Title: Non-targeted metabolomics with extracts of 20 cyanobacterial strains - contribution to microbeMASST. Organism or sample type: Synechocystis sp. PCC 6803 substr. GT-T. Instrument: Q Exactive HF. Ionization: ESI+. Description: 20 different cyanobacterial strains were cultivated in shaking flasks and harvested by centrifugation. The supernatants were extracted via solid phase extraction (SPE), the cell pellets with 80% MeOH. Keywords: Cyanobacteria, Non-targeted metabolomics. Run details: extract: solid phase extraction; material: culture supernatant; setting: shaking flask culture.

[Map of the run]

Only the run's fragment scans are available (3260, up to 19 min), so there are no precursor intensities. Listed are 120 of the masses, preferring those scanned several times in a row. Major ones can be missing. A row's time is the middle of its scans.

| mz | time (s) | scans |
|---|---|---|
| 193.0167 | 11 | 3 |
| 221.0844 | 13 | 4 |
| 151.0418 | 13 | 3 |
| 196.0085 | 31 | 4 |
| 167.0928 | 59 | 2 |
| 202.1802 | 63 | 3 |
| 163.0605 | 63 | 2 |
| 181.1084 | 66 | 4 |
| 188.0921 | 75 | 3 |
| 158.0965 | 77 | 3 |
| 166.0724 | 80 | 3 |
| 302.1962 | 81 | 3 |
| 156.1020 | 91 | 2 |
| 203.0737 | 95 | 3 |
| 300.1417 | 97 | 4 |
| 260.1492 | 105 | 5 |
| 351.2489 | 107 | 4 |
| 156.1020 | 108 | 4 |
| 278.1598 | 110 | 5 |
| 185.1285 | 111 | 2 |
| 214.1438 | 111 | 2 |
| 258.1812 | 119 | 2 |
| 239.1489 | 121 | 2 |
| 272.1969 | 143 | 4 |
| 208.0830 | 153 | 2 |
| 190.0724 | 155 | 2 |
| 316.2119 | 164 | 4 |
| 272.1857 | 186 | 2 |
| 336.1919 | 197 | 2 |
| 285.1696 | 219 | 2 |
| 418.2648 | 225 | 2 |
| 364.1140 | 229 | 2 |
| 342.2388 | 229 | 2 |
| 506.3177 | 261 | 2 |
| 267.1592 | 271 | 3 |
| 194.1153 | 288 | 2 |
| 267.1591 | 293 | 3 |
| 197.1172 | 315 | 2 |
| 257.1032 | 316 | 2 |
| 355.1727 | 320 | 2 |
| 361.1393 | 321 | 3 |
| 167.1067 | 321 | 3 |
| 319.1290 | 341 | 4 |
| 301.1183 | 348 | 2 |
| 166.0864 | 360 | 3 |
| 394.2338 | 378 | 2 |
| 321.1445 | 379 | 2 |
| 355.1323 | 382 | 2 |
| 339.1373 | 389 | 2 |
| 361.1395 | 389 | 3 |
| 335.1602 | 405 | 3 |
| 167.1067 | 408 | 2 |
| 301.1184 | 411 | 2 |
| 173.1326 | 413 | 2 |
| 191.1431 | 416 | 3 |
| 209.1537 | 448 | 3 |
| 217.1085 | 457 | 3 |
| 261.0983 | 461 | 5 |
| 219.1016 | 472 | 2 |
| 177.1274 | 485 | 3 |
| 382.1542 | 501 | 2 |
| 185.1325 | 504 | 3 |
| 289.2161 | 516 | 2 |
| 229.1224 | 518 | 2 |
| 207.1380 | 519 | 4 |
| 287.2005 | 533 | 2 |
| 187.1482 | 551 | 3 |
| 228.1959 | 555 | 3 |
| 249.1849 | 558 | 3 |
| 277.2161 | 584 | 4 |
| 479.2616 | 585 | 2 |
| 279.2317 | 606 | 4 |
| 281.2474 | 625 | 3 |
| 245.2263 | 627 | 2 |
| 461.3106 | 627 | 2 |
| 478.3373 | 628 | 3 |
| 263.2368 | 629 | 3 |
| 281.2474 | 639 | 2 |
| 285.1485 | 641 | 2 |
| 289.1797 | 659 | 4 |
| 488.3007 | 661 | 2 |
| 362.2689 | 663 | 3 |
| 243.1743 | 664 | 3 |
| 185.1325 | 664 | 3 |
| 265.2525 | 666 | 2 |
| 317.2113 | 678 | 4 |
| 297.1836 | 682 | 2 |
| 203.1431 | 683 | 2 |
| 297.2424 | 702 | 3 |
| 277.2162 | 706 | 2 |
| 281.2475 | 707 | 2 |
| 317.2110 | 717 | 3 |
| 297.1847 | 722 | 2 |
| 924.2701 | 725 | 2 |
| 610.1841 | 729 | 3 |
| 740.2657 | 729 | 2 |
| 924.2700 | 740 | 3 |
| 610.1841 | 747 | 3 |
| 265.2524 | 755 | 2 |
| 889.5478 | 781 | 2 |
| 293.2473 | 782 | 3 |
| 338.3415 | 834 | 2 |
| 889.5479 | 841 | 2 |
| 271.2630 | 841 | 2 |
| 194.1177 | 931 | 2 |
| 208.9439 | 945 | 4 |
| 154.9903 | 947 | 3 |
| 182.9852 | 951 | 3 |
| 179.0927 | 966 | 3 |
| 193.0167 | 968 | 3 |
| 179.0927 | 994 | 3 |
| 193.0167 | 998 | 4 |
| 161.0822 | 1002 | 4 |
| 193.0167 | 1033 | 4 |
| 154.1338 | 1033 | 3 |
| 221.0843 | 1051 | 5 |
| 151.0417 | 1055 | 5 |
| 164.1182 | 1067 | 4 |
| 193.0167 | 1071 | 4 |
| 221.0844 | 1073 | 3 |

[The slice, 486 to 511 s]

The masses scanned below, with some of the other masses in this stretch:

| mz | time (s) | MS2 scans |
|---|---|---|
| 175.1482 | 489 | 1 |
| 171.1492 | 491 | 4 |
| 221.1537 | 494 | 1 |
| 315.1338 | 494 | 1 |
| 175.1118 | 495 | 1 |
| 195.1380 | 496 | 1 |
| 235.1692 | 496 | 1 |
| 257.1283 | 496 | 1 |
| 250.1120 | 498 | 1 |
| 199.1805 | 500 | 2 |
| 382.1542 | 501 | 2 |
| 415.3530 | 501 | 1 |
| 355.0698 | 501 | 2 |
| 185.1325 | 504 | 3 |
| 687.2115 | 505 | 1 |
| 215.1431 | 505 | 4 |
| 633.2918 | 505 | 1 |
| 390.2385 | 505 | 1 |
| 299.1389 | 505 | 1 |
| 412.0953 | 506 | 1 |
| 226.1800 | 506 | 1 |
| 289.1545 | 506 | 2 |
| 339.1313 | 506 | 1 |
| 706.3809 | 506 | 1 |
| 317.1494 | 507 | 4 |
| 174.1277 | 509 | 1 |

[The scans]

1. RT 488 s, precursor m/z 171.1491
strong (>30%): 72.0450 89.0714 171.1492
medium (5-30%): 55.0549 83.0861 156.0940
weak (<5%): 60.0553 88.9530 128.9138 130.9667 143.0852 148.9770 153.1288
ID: C9H19N2O+; most likely C9H18N2O as [M+H]+. No structure assigned.
Peak formulas, by exact mass: 55.0549 = C4H7+ (C5H12N2O lost) | 72.0450 = C3H6NO+ (C6H13N lost) | 83.0861 = C6H11+ (C3H8N2O lost) | 89.0714 = C3H9N2O+ (C6H10 lost) | 171.1492 = C9H19N2O+ precursor
Structure candidates for C9H18N2O [M+H]+, most likely first: 3-Cyclohexyl-1,1-dimethylurea, CN(C)C(=O)NC1CCCCC1 0.28 | something else 0.72

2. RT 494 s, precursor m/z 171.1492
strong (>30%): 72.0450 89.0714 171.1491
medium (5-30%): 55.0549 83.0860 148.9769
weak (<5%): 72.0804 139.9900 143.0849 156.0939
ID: C9H19N2O+; most likely C9H18N2O as [M+H]+. No structure assigned.
Peak formulas, by exact mass: 55.0549 = C4H7+ (C5H12N2O lost) | 72.0450 = C3H6NO+ (C6H13N lost) | 83.0860 = C6H11+ (C3H8N2O lost) | 89.0714 = C3H9N2O+ (C6H10 lost) | 171.1491 = C9H19N2O+ precursor
Structure candidates for C9H18N2O [M+H]+, most likely first: 3-Cyclohexyl-1,1-dimethylurea, CN(C)C(=O)NC1CCCCC1 0.28 | something else 0.72

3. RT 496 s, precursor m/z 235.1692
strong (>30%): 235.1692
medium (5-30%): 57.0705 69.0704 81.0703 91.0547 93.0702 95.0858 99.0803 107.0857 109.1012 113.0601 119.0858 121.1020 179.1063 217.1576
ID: [M+H]+ of C15H22O2; probably 3,5-Ditert-butyl-4-hydroxybenzaldehyde, CC(C)(C)c1cc(C=O)cc(C(C)(C)C)c1O or a near isomer.
Peak formulas, by exact mass: 57.0705 = C4H9+ (C11H14O2 lost) | 69.0704 = C5H9+ (C10H14O2 lost) | 81.0703 = C6H9+ (C9H14O2 lost) | 91.0547 = C7H7+ (C8H16O2 lost) | 93.0702 = C7H9+ (C8H14O2 lost) | 95.0858 = C7H11+ (C8H12O2 lost) | 99.0803 = C6H11O+ (C9H12O lost) | 107.0857 = C8H11+ (C7H12O2 lost) | 109.1012 = C8H13+ (C7H10O2 lost) | 113.0601 = C6H9O2+ (C9H14 lost) | 119.0858 = C9H11+ (C6H12O2 lost) | 121.1020 = C9H13+ (C6H10O2 lost) | 179.1063 = C11H15O2+ (C4H8 lost) | 235.1692 = C15H23O2+ precursor
Structure candidates for C15H22O2 [M+H]+, most likely first: 3,5-Ditert-butyl-4-hydroxybenzaldehyde, CC(C)(C)c1cc(C=O)cc(C(C)(C)C)c1O 0.37 | 3,5-Di-tert-butylsalicylaldehyde, CC(C)(C)c1cc(C=O)c(O)c(C(C)(C)C)c1 0.09 | something else 0.54

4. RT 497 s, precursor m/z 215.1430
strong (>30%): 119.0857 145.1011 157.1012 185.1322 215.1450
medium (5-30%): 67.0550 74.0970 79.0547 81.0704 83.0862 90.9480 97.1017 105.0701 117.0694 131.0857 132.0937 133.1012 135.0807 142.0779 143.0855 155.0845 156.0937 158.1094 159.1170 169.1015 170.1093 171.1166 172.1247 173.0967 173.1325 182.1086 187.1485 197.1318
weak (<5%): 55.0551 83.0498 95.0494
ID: The ion is C15H19O+.
Peak formulas, by exact mass: 55.0551 = C4H7+ (C11H12O lost) | 67.0550 = C5H7+ (C10H12O lost) | 79.0547 = C6H7+ (C9H12O lost) | 81.0704 = C6H9+ (C9H10O lost) | 83.0498 = C5H7O+ (C10H12 lost) | 83.0862 = C6H11+ (C9H8O lost) | 95.0494 = C6H7O+ (C9H12 lost) | 97.1017 = C7H13+ (C8H6O lost) | 105.0701 = C8H9+ (C7H10O lost) | 117.0694 = C9H9+ (C6H10O lost) | 119.0857 = C9H11+ (C6H8O lost) | 131.0857 = C10H11+ (C5H8O lost) | 133.1012 = C10H13+ (C5H6O lost) | 135.0807 = C9H11O+ (C6H8 lost) | 143.0855 = C11H11+ (C4H8O lost) | 145.1011 = C11H13+ (C4H6O lost) | 156.0937 = C12H12+• | 157.1012 = C12H13+ (C3H6O lost) | 159.1170 = C12H15+ (C3H4O lost) | 169.1015 = C13H13+ (C2H6O lost) | 170.1093 = C13H14+• | 171.1166 = C13H15+ (C2H4O lost) | 173.0967 = C12H13O+ (C3H6 lost) | 173.1325 = C13H17+ (C2H2O lost) | 185.1322 = C14H17+ (CH2O lost) | 187.1485 = C14H19+ (CO lost) | 215.1450 = C15H19O+ precursor

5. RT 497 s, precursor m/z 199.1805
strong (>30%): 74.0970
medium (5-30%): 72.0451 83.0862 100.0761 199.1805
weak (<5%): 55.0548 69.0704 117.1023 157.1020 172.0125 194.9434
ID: C11H23N2O+; most likely C11H22N2O as [M+H]+. No structure assigned. Class: Organic carbonic acids and derivatives.
Peak formulas, by exact mass: 72.0451 = C3H6NO+ (C8H17N lost) | 74.0970 = C4H12N+ (C7H11NO lost) | 83.0862 = C6H11+ (C5H12N2O lost) | 100.0761 = C5H10NO+ (C6H13N lost) | 199.1805 = C11H23N2O+ precursor
Structure candidates for C11H22N2O [M+H]+, most likely first: 3-cyclohexyl-1,1-diethylurea, CCN(CC)C(=O)NC1CCCCC1 0.20 | something else 0.80

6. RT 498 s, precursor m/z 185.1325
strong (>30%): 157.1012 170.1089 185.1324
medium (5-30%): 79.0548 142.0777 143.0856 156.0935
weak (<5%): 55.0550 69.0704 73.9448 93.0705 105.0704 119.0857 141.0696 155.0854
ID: The ion is C14H17+.
Peak formulas, by exact mass: 79.0548 = C6H7+ (C8H10 lost) | 119.0857 = C9H11+ (C5H6 lost) | 142.0777 = C11H10+• | 143.0856 = C11H11+ (C3H6 lost) | 155.0854 = C12H11+ (C2H6 lost) | 156.0935 = C12H12+• | 157.1012 = C12H13+ (C2H4 lost) | 170.1089 = C13H14+• | 185.1324 = C14H17+ precursor

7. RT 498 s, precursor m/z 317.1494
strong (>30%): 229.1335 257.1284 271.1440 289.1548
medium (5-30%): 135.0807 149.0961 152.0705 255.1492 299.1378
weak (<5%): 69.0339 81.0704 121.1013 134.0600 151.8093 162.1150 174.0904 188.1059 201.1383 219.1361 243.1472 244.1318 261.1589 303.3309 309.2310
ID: C17H21N2O4+; most likely C17H20N2O4 as [M+H]+. No structure assigned. Class: Tetrapyrroles and derivatives.
Peak formulas, by exact mass: 69.0339 = C4H5O+ | 134.0600 = C8H8NO+ (C9H13NO3 lost) | 135.0807 = C9H11O+ (C8H10N2O3 lost) | 149.0961 = C10H13O+ (C7H8N2O3 lost) | 152.0705 = C8H10NO2+ (C9H11NO2 lost) | 229.1335 = C14H17N2O+ (C3H4O3 lost) | 255.1492 = C16H19N2O+ (CH2O3 lost) | 257.1284 = C15H17N2O2+ (C2H4O2 lost) | 271.1440 = C16H19N2O2+ (CH2O2 lost) | 289.1548 = C16H21N2O3+ (CO lost)
Structure candidates for C17H20N2O4 [M+H]+, most likely first: CCC1=C(C)C(=O)NC1=Cc1[nH]c(C=O)c(CCC(=O)O)c1C (in silico) 0.11 | CCC1=C(C)C(=Cc2[nH]c(C=O)c(CCC(=O)O)c2C)NC1=O (in silico) 0.05 | something else 0.84

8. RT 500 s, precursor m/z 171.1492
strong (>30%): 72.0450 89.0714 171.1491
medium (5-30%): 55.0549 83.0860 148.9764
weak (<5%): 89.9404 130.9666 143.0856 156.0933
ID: C9H19N2O+; most likely C9H18N2O as [M+H]+. No structure assigned.
Peak formulas, by exact mass: 55.0549 = C4H7+ (C5H12N2O lost) | 72.0450 = C3H6NO+ (C6H13N lost) | 83.0860 = C6H11+ (C3H8N2O lost) | 89.0714 = C3H9N2O+ (C6H10 lost) | 171.1491 = C9H19N2O+ precursor
Structure candidates for C9H18N2O [M+H]+, most likely first: 3-Cyclohexyl-1,1-dimethylurea, CN(C)C(=O)NC1CCCCC1 0.28 | something else 0.72

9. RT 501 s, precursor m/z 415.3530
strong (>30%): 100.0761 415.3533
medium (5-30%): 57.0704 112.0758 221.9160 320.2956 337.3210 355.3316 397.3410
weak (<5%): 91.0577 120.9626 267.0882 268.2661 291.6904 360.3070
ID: Best ion formula, uncertain: C23H47N2O4+.
Peak formulas, by exact mass: 57.0704 = C4H9+ | 100.0761 = C5H10NO+ | 112.0758 = C6H10NO+ | 320.2956 = C21H38NO+ | 415.3533 = C23H47N2O4+ precursor

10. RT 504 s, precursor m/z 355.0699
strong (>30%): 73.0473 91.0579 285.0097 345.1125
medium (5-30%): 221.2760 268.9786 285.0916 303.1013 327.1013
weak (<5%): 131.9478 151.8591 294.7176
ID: Reads as siloxane background ion.

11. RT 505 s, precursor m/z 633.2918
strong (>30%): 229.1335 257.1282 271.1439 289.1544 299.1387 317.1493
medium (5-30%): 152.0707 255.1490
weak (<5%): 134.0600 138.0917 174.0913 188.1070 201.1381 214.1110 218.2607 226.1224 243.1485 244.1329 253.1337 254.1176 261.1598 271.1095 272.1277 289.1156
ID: The ion is C34H41N4O8+. Another ion of the same compound would help confirm this.

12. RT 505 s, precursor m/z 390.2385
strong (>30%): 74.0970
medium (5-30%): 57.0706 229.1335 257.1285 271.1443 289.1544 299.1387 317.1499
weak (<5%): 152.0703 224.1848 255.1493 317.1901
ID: Candidate ion formulas, none certain: C21H32N3O4+ 0.72; C17H38NNaO5P+ 0.08. The first would be C21H31N3O4 as [M+H]+. Under C21H32N3O4+: fragment formulas: 317.1499 C17H21N2O4+, 289.1544 C16H21N2O3+, 271.1443 C16H19N2O2+, 257.1285 C15H17N2O2+, 229.1335 C14H17N2O+, 74.0970 C4H12N+, 57.0706 C4H9+. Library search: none.

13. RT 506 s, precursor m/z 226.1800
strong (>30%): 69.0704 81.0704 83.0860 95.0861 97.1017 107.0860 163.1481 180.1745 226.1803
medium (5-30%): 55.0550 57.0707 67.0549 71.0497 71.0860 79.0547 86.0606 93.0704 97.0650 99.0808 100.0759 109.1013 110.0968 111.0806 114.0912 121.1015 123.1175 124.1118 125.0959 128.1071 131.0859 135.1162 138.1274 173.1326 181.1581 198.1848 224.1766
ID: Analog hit: FA 13:1;O2 | [M+H-H2O]+ | delta -0.9840 | +HN -O. Ion formula C13H24NO2+. Probably O replaced by NH (such as acid to amide); the site is not known. The scaffold is a hypothesis.
Peak formulas, by exact mass: 55.0550 = C4H7+ (C9H17NO2 lost) | 57.0707 = C4H9+ (C9H15NO2 lost) | 67.0549 = C5H7+ (C8H17NO2 lost) | 69.0704 = C5H9+ (C8H15NO2 lost) | 71.0497 = C4H7O+ (C9H17NO lost) | 71.0860 = C5H11+ (C8H13NO2 lost) | 79.0547 = C6H7+ (C7H17NO2 lost) | 81.0704 = C6H9+ (C7H15NO2 lost) | 83.0860 = C6H11+ (C7H13NO2 lost) | 93.0704 = C7H9+ (C6H15NO2 lost) | 95.0861 = C7H11+ (C6H13NO2 lost) | 97.0650 = C6H9O+ (C7H15NO lost) | 97.1017 = C7H13+ (C6H11NO2 lost) | 99.0808 = C6H11O+ (C7H13NO lost) | 100.0759 = C5H10NO+ (C8H14O lost) | 107.0860 = C8H11+ (C5H13NO2 lost) | 109.1013 = C8H13+ (C5H11NO2 lost) | 110.0968 = C7H12N+ (C6H12O2 lost) | 111.0806 = C7H11O+ (C6H13NO lost) | 114.0912 = C6H12NO+ (C7H12O lost) | 121.1015 = C9H13+ (C4H11NO2 lost) | 123.1175 = C9H15+ (C4H9NO2 lost) | 124.1118 = C8H14N+ (C5H10O2 lost) | 125.0959 = C8H13O+ (C5H11NO lost) | 128.1071 = C7H14NO+ (C6H10O lost) | 135.1162 = C10H15+ (C3H9NO2 lost) | 138.1274 = C9H16N+ (C4H8O2 lost) | 163.1481 = C12H19+ (CH5NO2 lost) | 180.1745 = C12H22N+ (CH2O2 lost) | 226.1803 = C13H24NO2+ precursor

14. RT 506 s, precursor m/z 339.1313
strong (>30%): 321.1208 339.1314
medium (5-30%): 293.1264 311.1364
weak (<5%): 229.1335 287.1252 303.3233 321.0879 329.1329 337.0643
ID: C17H20N2NaO4+; most likely C17H20N2O4 as [M+Na]+. No structure assigned. Another ion of the same compound would help confirm this.
Peak formulas, by exact mass: 293.1264 = C16H18N2NaO2+ (CH2O2 lost) | 311.1364 = C16H20N2NaO3+ (CO lost) | 321.1208 = C17H18N2NaO3+ (H2O lost) | 339.1314 = C17H20N2NaO4+ precursor

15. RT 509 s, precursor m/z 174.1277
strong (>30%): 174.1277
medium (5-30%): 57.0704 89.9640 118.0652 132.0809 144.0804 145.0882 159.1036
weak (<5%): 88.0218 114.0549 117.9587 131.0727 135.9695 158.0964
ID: Tentatively 2,2,4-Trimethyl-1,2-dihydroquinoline, CC1=CC(C)(C)Nc2ccccc21 (C12H15N, [M+H]+).
Peak formulas, by exact mass: 57.0704 = C4H9+ (C8H7N lost) | 118.0652 = C8H8N+ (C4H8 lost) | 132.0809 = C9H10N+ (C3H6 lost) | 144.0804 = C10H10N+ (C2H6 lost) | 145.0882 = C10H11N+• | 158.0964 = C11H12N+ (CH4 lost) | 174.1277 = C12H16N+ precursor
Structure candidates for C12H15N [M+H]+, most likely first: 2,2,4-Trimethyl-1,2-dihydroquinoline, CC1=CC(C)(C)Nc2ccccc21 0.59 | 3-tert-butyl-1H-indole, CC(C)(C)c1c[nH]c2ccccc12 0.06 | 2-tert-butyl-3H-indole, CC(C)(C)C1=Nc2ccccc2C1 0.04 | something else 0.31

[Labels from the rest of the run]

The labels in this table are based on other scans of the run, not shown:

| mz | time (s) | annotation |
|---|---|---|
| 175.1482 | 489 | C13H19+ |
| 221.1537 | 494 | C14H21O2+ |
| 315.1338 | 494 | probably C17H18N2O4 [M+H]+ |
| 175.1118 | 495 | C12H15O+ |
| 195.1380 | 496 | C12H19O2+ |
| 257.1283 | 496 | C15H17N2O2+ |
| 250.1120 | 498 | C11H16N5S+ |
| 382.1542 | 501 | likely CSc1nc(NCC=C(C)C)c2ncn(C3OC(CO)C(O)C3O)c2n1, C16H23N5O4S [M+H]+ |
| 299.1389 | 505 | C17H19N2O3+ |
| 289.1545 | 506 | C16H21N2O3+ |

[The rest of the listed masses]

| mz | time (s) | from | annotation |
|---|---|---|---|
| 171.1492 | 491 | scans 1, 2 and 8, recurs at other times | probably C9H18N2O [M+H]+ (perhaps background, or a peak's tail) |
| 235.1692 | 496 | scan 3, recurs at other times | likely 3,5-Ditert-butyl-4-hydroxybenzaldehyde or an isomer, C15H22O2 [M+H]+, usually a lab contaminant (perhaps background, or a peak's tail) |
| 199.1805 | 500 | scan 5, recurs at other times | probably C11H22N2O [M+H]+ (perhaps background, or a peak's tail) |
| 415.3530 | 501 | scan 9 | tentatively C23H47N2O4+ |
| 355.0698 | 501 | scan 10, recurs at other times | probably a siloxane background ion (perhaps background, or a peak's tail) |
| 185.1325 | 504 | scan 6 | C14H17+ |
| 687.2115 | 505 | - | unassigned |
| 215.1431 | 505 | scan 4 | C15H19O+ |
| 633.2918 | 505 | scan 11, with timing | probably [2M+H]+ of the molecule that gives 339.1313 (C17H20N2O4) |
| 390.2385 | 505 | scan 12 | unassigned |
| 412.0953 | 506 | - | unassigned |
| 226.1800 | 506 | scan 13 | C13H24NO2+ |
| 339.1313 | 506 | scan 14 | probably C17H20N2O4 [M+Na]+ |
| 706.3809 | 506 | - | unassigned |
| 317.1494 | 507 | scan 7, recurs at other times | probably C17H20N2O4 [M+H]+ (perhaps background, or a peak's tail) |
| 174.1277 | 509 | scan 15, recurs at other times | tentatively 2,2,4-Trimethyl-1,2-dihydroquinoline, C12H15N [M+H]+, usually a lab contaminant (perhaps background, or a peak's tail) |

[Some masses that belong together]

- At 506 s, 2 masses probably come from one molecule, C17H20N2O4: 339.1313 [M+Na]+ and 633.2918 [2M+H]+.